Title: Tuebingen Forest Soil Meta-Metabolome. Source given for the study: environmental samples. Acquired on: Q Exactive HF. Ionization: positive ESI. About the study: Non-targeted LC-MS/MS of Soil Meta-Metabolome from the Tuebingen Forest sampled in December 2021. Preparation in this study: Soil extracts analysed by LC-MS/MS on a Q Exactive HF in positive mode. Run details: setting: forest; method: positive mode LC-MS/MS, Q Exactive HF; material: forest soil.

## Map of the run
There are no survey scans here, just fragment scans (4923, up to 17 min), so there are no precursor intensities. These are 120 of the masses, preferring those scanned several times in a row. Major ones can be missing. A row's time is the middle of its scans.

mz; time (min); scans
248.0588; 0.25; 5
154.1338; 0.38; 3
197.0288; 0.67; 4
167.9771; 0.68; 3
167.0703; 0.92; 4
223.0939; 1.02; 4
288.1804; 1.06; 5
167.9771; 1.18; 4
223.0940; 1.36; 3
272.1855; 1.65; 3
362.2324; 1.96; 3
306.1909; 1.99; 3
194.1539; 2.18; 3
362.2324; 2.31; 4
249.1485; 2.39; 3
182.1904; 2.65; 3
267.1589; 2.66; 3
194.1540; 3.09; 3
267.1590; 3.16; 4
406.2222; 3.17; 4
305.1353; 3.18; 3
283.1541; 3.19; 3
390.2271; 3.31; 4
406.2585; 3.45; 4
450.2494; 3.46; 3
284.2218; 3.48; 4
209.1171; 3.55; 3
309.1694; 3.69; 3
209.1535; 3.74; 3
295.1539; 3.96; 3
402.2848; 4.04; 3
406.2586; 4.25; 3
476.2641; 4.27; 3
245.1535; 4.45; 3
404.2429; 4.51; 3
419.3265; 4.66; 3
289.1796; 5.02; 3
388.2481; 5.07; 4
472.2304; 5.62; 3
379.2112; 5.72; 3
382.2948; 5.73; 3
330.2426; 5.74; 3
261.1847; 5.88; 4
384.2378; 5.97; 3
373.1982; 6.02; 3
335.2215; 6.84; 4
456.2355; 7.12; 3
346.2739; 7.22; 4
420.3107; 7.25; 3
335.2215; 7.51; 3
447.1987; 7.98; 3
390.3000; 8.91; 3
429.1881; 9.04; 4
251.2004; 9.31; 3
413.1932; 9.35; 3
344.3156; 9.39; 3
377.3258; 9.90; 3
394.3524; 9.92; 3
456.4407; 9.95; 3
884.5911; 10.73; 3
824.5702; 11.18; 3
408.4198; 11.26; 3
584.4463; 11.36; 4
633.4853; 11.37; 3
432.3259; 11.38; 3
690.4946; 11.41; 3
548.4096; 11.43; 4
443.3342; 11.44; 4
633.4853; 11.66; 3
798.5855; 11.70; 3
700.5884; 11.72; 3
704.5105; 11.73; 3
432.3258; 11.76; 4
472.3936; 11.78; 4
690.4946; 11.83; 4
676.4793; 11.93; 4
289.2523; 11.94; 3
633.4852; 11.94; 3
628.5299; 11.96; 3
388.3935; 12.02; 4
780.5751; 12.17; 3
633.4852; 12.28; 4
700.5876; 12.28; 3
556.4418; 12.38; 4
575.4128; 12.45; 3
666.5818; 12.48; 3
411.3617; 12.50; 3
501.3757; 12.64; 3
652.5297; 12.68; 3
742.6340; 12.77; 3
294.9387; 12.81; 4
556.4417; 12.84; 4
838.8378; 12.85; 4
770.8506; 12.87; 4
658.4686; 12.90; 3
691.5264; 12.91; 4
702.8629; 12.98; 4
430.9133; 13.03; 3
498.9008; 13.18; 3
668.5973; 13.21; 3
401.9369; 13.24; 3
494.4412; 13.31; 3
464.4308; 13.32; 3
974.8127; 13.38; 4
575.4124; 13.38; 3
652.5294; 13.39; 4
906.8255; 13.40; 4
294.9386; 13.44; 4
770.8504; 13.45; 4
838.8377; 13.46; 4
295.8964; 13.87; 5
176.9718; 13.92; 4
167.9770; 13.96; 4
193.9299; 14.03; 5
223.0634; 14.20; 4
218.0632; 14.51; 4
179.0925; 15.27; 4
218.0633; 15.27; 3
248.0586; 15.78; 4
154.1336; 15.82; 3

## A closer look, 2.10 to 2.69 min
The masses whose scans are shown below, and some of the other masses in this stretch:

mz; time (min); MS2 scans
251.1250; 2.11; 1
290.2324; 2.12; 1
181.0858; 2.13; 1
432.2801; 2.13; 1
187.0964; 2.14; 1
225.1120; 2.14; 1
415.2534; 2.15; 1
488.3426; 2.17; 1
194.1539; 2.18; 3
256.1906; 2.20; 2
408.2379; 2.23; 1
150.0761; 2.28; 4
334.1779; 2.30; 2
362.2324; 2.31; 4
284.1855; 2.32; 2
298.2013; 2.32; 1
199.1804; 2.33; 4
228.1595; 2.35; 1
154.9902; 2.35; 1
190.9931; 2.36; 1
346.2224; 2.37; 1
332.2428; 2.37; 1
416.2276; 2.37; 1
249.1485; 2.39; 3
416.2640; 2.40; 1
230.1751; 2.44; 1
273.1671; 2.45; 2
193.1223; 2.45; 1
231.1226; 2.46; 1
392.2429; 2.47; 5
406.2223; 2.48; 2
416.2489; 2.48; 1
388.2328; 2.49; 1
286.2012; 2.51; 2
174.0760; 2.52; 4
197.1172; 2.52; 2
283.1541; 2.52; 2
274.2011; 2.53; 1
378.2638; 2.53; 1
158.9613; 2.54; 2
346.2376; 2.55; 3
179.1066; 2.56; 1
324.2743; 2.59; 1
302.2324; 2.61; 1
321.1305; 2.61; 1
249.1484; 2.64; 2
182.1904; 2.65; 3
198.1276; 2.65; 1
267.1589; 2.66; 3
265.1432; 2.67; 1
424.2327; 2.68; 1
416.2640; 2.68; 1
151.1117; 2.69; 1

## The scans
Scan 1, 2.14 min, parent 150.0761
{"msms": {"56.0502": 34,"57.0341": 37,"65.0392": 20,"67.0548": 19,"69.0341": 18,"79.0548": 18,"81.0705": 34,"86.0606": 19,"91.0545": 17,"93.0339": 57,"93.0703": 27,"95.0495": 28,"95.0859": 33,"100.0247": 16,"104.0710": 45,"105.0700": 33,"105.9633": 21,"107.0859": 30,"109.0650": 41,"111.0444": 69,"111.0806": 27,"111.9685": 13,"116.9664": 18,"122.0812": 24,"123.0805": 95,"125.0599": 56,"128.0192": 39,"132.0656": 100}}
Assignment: C5H12NO4+; most likely C5H11NO4 as [M+H]+. No structure assigned. Some main peaks are unassigned, so the spectrum may be mixed.

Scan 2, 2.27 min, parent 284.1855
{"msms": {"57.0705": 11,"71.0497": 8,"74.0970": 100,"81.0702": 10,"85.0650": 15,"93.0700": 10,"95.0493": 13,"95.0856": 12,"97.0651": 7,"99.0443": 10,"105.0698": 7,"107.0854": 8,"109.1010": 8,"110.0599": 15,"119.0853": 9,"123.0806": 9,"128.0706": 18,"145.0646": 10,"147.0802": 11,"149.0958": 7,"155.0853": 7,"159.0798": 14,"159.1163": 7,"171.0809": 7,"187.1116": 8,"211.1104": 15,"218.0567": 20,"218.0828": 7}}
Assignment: Ion formula C15H26NO4+; adduct and structure open.
Annotated peaks:
  57.0705 C4H9+
  71.0497 C4H7O+
  81.0702 C6H9+
  85.0650 C5H9O+
  93.0700 C7H9+
  95.0493 C6H7O+
  95.0856 C7H11+
  97.0651 C6H9O+
  99.0443 C5H7O2+
  105.0698 C8H9+
  107.0854 C8H11+
  109.1010 C8H13+
  119.0853 C9H11+
  123.0806 C8H11O+
  145.0646 C10H9O+
  149.0958 C10H13O+
  155.0853 C12H11+
  171.0809 C12H11O+
  187.1116 C13H15O+

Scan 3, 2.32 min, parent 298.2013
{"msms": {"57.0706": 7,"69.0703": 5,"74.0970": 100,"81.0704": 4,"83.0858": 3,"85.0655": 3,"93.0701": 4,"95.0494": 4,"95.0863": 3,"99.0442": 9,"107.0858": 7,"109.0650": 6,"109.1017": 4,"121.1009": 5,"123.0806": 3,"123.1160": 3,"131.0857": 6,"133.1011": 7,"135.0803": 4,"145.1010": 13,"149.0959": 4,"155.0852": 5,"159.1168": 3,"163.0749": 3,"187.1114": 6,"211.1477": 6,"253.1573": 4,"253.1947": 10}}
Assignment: Ion formula C16H28NO4+; adduct and structure open.
Annotated peaks:
  57.0706 C4H9+
  69.0703 C5H9+
  81.0704 C6H9+
  95.0494 C6H7O+
  99.0442 C5H7O2+
  107.0858 C8H11+
  109.0650 C7H9O+
  109.1017 C8H13+
  155.0852 C12H11+
  187.1114 C13H15O+

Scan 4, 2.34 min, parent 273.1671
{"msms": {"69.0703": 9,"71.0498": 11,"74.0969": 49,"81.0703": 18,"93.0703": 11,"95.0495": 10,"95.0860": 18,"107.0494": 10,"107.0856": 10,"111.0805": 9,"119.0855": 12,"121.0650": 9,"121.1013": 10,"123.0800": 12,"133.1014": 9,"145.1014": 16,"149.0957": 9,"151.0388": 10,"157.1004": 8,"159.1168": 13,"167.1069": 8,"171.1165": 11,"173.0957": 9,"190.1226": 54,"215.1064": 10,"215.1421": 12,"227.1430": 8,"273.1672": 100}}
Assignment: Ion formula C12H26NaO5+; adduct and structure open. This ion alone may not settle the call.

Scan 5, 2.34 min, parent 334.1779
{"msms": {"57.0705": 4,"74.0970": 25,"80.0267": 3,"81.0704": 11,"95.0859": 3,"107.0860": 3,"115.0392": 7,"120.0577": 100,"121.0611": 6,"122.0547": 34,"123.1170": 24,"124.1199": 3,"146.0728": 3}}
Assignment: C16H29ClNO4+; most likely C16H28ClNO4 as [M+H]+. No structure assigned. This scan alone may not settle the call.
Possible structures for C16H28ClNO4 [M+H]+ (probability):
  CC1(C)CC(OC(=O)CCCC(=O)O)CC(C)(C)N1CCCl (in silico) (0.10)
  none of these (0.90)
Annotated peaks:
  74.0970 C4H12N+
  81.0704 C6H9+
  115.0392 C5H7O3+
  120.0577 C5H11ClN+

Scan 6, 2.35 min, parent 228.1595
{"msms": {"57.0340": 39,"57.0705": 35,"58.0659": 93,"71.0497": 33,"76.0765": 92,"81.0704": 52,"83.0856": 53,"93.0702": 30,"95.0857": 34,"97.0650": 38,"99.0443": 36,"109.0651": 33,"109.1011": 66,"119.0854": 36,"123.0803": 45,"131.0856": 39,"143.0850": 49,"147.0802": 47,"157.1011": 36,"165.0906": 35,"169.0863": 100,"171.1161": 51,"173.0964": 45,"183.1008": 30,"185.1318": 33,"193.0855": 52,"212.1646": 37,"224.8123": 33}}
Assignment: Best ion formula, uncertain: C12H22NO3+.
Annotated peaks:
  57.0340 C3H5O+
  57.0705 C4H9+
  71.0497 C4H7O+
  81.0704 C6H9+
  83.0856 C6H11+
  93.0702 C7H9+
  95.0857 C7H11+
  97.0650 C6H9O+
  99.0443 C5H7O2+
  109.0651 C7H9O+
  109.1011 C8H13+
  119.0854 C9H11+
  123.0803 C8H11O+
  143.0850 C11H11+
  165.0906 C10H13O2+
  169.0863 C9H13O3+ (C3H9N lost)

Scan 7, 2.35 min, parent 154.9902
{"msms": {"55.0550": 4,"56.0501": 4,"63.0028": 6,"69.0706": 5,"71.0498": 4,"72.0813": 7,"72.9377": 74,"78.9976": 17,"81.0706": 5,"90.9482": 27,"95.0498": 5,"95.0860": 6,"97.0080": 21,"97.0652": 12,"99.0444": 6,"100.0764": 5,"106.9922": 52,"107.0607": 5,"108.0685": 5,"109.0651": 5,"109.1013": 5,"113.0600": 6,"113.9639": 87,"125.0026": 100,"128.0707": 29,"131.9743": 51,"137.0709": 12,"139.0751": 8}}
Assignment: Reads as iron adduct ion (FeC4H7N2O+).

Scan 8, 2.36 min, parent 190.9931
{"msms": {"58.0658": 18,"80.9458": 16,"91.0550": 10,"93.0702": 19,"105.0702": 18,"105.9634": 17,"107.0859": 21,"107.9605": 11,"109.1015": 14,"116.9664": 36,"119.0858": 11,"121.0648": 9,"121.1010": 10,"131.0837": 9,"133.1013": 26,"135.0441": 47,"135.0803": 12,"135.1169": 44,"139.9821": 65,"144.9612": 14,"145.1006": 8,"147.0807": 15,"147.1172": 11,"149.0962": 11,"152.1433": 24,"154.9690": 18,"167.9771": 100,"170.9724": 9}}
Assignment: Likely inorganic or metal-containing ion.

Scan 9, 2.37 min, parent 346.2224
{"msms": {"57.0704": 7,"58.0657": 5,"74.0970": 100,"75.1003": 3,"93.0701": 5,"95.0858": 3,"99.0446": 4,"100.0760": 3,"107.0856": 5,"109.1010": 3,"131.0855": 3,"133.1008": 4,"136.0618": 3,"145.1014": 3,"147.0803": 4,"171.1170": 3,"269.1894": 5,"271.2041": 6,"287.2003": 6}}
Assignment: Ion formula C17H32NO6+; adduct and structure open. This scan alone may not settle the call.
Annotated peaks:
  57.0704 C4H9+
  93.0701 C7H9+
  107.0856 C8H11+

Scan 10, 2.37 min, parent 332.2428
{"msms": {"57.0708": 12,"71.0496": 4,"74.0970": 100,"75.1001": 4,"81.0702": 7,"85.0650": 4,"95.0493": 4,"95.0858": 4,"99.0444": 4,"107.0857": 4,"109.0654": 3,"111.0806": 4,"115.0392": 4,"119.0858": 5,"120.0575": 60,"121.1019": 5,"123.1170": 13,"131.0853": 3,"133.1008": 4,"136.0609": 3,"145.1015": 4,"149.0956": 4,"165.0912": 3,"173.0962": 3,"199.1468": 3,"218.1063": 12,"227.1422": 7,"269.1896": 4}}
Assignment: Best ion formula, uncertain: C17H34NO5+.
Annotated peaks:
  57.0708 C4H9+
  71.0496 C4H7O+
  74.0970 C4H12N+
  81.0702 C6H9+
  95.0493 C6H7O+
  119.0858 C9H11+
  120.0575 C8H8O+•

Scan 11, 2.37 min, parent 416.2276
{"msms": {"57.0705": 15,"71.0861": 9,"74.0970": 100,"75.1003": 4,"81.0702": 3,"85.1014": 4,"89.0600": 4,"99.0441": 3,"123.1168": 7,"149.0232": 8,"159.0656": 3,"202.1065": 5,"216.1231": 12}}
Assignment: C20H34NO8+; most likely C20H33NO8 as [M+H]+. No structure assigned. This scan alone may not settle the call.
Annotated peaks:
  57.0705 C4H9+
  71.0861 C5H11+
  74.0970 C4H12N+
  85.1014 C6H13+
  149.0232 C8H5O3+
  216.1231 C10H18NO4+

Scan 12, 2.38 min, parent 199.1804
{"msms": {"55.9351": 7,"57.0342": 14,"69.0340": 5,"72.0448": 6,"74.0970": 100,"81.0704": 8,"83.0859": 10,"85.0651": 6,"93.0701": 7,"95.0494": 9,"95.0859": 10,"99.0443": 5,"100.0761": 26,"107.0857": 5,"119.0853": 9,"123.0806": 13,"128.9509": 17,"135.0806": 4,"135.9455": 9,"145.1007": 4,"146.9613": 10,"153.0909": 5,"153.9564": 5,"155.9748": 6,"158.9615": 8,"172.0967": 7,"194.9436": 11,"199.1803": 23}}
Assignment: C11H23N2O+; most likely C11H22N2O as [M+H]+. No structure assigned.
Possible structures for C11H22N2O [M+H]+ (probability):
  3-cyclohexyl-1,1-diethylurea, CCN(CC)C(=O)NC1CCCCC1 (0.45)
  none of these (0.55)
Annotated peaks:
  57.0342 C3H5O+
  69.0340 C4H5O+
  72.0448 C3H6NO+
  74.0970 C4H12N+
  81.0704 C6H9+
  83.0859 C6H11+
  85.0651 C5H9O+
  93.0701 C7H9+
  95.0494 C6H7O+
  95.0859 C7H11+
  100.0761 C5H10NO+ (C6H13N lost)
  107.0857 C8H11+
  199.1803 C11H23N2O+ precursor

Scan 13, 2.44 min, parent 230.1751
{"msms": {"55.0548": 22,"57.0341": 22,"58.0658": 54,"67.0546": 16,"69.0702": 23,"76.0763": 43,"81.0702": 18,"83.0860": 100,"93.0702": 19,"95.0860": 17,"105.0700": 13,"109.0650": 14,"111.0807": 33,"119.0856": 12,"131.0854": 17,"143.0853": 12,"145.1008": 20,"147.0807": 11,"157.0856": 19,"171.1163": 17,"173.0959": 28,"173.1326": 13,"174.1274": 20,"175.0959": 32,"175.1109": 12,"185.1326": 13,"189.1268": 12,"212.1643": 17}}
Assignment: Ion formula C12H24NO3+; adduct and structure open.
Annotated peaks:
  55.0548 C4H7+
  57.0341 C3H5O+
  67.0546 C5H7+
  69.0702 C5H9+
  81.0702 C6H9+
  83.0860 C6H11+
  93.0702 C7H9+
  95.0860 C7H11+
  105.0700 C8H9+
  109.0650 C7H9O+
  111.0807 C7H11O+
  119.0856 C9H11+
  212.1643 C12H22NO2+ (H2O lost)

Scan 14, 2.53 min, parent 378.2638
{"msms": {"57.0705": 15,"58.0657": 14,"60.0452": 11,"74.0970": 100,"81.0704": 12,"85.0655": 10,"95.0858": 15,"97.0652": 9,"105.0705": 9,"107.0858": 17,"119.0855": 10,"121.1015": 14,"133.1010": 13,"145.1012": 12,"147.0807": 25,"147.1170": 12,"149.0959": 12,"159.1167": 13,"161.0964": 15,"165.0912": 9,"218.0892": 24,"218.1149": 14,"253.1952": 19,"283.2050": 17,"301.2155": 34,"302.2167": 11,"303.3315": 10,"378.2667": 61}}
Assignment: Ion formula C22H36NO4+; adduct and structure open.
Annotated peaks:
  57.0705 C4H9+
  81.0704 C6H9+
  85.0655 C5H9O+
  95.0858 C7H11+
  97.0652 C6H9O+
  105.0705 C8H9+
  107.0858 C8H11+
  119.0855 C9H11+
  149.0959 C10H13O+
  161.0964 C11H13O+
  165.0912 C10H13O2+
  253.1952 C19H25+
  378.2667 C22H36NO4+ precursor

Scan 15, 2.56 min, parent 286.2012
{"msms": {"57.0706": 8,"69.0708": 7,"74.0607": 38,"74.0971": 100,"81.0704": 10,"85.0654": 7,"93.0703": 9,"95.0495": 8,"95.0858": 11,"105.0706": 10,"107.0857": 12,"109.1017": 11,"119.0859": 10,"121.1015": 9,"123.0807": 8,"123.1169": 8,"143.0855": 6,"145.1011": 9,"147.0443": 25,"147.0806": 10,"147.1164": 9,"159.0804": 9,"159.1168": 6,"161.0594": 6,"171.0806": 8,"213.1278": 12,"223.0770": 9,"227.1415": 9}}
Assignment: Ion formula C15H28NO4+; adduct and structure open.
Annotated peaks:
  57.0706 C4H9+
  69.0708 C5H9+
  81.0704 C6H9+
  85.0654 C5H9O+
  93.0703 C7H9+
  95.0495 C6H7O+
  95.0858 C7H11+
  105.0706 C8H9+
  107.0857 C8H11+
  109.1017 C8H13+
  119.0859 C9H11+
  123.0807 C8H11O+
  143.0855 C11H11+
  147.0443 C9H7O2+

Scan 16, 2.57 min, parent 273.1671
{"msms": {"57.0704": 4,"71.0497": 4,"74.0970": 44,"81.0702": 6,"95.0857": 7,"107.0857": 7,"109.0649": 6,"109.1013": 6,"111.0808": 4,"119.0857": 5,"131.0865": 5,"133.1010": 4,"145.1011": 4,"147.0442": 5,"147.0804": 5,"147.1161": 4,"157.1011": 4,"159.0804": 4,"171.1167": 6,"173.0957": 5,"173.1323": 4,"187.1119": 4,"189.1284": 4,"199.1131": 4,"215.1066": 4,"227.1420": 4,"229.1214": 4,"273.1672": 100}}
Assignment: Ion formula C12H26NaO5+; adduct and structure open. This ion alone may not settle the call.

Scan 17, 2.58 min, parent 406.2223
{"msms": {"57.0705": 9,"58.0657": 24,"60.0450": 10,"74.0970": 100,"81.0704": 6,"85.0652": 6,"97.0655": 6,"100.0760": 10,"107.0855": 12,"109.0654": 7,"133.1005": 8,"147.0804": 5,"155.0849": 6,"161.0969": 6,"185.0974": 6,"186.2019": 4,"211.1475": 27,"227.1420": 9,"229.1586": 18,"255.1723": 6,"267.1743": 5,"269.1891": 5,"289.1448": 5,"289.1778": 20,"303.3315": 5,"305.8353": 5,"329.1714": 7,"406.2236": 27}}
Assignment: Best ion formula, uncertain: C22H32NO6+. This scan alone may not settle the call.
Annotated peaks:
  57.0705 C4H9+
  58.0657 C3H8N+
  60.0450 C2H6NO+
  74.0970 C4H12N+
  81.0704 C6H9+
  85.0652 C5H9O+
  97.0655 C6H9O+
  100.0760 C5H10NO+
  107.0855 C8H11+
  109.0654 C7H9O+
  155.0849 C12H11+
  161.0969 C11H13O+
  211.1475 C16H19+
  229.1586 C16H21O+
  267.1743 C19H23O+
  289.1448 C17H21O4+
  406.2236 C22H32NO6+ precursor

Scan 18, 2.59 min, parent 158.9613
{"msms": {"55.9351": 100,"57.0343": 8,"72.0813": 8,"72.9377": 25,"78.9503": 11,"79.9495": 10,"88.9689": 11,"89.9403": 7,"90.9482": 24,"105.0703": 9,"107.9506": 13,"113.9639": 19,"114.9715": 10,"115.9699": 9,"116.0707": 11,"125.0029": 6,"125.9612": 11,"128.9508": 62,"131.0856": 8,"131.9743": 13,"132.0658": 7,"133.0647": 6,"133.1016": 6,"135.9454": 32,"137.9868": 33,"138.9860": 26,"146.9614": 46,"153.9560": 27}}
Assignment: Likely salt cluster ion.

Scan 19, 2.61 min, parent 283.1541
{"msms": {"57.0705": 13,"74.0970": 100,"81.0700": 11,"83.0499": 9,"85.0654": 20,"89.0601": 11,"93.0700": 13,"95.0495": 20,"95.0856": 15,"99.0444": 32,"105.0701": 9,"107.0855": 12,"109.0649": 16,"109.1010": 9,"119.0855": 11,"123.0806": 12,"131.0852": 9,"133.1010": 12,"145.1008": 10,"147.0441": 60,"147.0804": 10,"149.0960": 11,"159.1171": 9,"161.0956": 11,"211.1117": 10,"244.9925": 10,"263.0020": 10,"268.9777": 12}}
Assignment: C15H23O5+; most likely C15H22O5 as [M+H]+. No structure assigned.
Possible structures for C15H22O5 [M+H]+ (probability):
  artemisinin, CC1CCC2C(C)C(=O)OC3OC4(C)CCC1C32OO4 (0.23)
  none of these (0.77)
Annotated peaks:
  57.0705 C4H9+
  81.0700 C6H9+
  83.0499 C5H7O+
  85.0654 C5H9O+
  89.0601 C4H9O2+
  93.0700 C7H9+
  95.0495 C6H7O+
  95.0856 C7H11+
  99.0444 C5H7O2+
  105.0701 C8H9+
  107.0855 C8H11+
  109.0649 C7H9O+
  109.1010 C8H13+
  119.0855 C9H11+
  123.0806 C8H11O+
  147.0441 C9H7O2+
  149.0960 C10H13O+
  161.0956 C11H13O+
  211.1117 C15H15O+

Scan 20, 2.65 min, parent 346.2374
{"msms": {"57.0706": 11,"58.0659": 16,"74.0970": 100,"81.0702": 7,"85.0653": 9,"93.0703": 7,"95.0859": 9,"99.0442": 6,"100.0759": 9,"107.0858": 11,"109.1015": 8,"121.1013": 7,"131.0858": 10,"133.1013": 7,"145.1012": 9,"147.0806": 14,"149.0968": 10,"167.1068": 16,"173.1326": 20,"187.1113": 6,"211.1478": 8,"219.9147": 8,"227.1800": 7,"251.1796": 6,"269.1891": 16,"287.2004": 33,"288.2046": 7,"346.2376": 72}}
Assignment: Ion formula C21H32NO3+; adduct and structure open.
Annotated peaks:
  57.0706 C4H9+
  58.0659 C3H8N+
  74.0970 C4H12N+
  81.0702 C6H9+
  85.0653 C5H9O+
  93.0703 C7H9+
  95.0859 C7H11+
  99.0442 C5H7O2+
  100.0759 C5H10NO+
  107.0858 C8H11+
  109.1015 C8H13+
  149.0968 C10H13O+
  167.1068 C10H15O2+
  187.1113 C13H15O+
  211.1478 C16H19+
  227.1800 C17H23+
  251.1796 C19H23+
  287.2004 C19H27O2+ (C2H5NO lost)
  346.2376 C21H32NO3+ precursor

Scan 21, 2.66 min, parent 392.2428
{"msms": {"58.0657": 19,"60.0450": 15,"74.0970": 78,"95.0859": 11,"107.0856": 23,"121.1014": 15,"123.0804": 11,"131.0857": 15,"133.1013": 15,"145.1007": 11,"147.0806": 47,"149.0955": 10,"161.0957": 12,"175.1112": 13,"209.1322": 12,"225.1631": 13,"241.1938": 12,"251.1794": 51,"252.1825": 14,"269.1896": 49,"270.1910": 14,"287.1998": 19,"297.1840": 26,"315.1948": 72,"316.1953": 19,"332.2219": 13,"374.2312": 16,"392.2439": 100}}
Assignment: Ion formula C22H34NO5+; adduct and structure open. Class: Prenol lipids.
Annotated peaks:
  95.0859 C7H11+
  107.0856 C8H11+
  123.0804 C8H11O+
  149.0955 C10H13O+
  161.0957 C11H13O+
  175.1112 C12H15O+
  209.1322 C16H17+
  251.1794 C19H23+
  269.1896 C19H25O+
  332.2219 C20H30NO3+ (C2H4O2 lost)
  392.2439 C22H34NO5+ precursor

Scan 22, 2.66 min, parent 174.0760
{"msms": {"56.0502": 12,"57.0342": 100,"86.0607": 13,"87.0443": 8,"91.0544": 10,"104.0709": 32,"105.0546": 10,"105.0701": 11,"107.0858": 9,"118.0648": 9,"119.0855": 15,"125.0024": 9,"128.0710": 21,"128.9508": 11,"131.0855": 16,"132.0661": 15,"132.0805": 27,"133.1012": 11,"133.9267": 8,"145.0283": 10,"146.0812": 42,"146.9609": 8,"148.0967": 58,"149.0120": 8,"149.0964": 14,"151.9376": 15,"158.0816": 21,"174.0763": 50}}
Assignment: Ion formula C7H12NO4+; adduct and structure open.
Annotated peaks:
  56.0502 C3H6N+
  57.0342 C3H5O+
  86.0607 C4H8NO+ (C3H4O3 lost)
  87.0443 C4H7O2+ (C3H5NO2 lost)
  104.0709 C4H10NO2+ (C3H2O2 lost)
  105.0546 C4H9O3+ (C3H3NO lost)
  128.0710 C6H10NO2+ (CH2O2 lost)
  132.0661 C5H10NO3+ (C2H2O lost)
  146.0812 C6H12NO3+ (CO lost)
  174.0763 C7H12NO4+ precursor

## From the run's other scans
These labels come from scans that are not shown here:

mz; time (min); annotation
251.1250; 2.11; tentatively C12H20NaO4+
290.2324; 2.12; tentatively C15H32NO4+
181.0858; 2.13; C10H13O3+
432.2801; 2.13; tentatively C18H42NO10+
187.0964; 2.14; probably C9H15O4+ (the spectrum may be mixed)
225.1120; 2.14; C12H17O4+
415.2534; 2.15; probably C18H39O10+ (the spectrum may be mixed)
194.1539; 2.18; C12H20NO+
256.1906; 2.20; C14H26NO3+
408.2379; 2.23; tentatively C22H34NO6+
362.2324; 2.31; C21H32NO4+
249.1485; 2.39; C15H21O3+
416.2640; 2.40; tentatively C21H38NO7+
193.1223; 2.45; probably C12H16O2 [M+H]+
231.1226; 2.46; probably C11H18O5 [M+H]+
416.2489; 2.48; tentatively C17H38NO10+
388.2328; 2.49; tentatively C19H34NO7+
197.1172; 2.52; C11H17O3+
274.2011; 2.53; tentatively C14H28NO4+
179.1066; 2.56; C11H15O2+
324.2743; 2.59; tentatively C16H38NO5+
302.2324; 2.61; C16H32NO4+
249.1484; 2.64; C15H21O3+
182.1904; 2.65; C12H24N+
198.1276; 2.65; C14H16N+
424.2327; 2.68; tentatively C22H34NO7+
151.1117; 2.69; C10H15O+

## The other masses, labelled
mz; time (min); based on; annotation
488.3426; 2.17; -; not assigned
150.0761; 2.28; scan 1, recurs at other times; probably C5H11NO4 [M+H]+ (the spectrum may be mixed) (perhaps background, or a peak's tail)
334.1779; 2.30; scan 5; probably C16H28ClNO4 [M+H]+
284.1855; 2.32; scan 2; C15H26NO4+
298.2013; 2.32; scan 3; C16H28NO4+
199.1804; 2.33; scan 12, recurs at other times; probably C11H22N2O [M+H]+ (perhaps background, or a peak's tail)
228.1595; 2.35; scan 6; tentatively C12H22NO3+
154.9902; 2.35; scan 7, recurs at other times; probably an iron adduct ion (perhaps background, or a peak's tail)
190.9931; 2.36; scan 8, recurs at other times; probably an inorganic or metal-containing ion (perhaps background, or a peak's tail)
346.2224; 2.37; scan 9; probably C17H32NO6+
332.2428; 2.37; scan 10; tentatively C17H34NO5+
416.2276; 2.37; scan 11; probably C20H33NO8 [M+H]+
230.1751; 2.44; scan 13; C12H24NO3+
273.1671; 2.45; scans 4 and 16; probably C12H26NaO5+
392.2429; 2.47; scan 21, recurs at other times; C22H34NO5+ (perhaps background, or a peak's tail)
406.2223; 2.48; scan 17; tentatively C22H32NO6+
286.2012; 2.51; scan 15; C15H28NO4+
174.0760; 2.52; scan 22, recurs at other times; C7H12NO4+ (perhaps background, or a peak's tail)
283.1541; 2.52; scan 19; probably C15H22O5 [M+H]+
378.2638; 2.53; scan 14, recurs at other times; C22H36NO4+ (perhaps background, or a peak's tail)
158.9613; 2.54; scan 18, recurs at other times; probably a salt cluster ion (perhaps background, or a peak's tail)
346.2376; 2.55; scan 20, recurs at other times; C21H32NO3+ (perhaps background, or a peak's tail)
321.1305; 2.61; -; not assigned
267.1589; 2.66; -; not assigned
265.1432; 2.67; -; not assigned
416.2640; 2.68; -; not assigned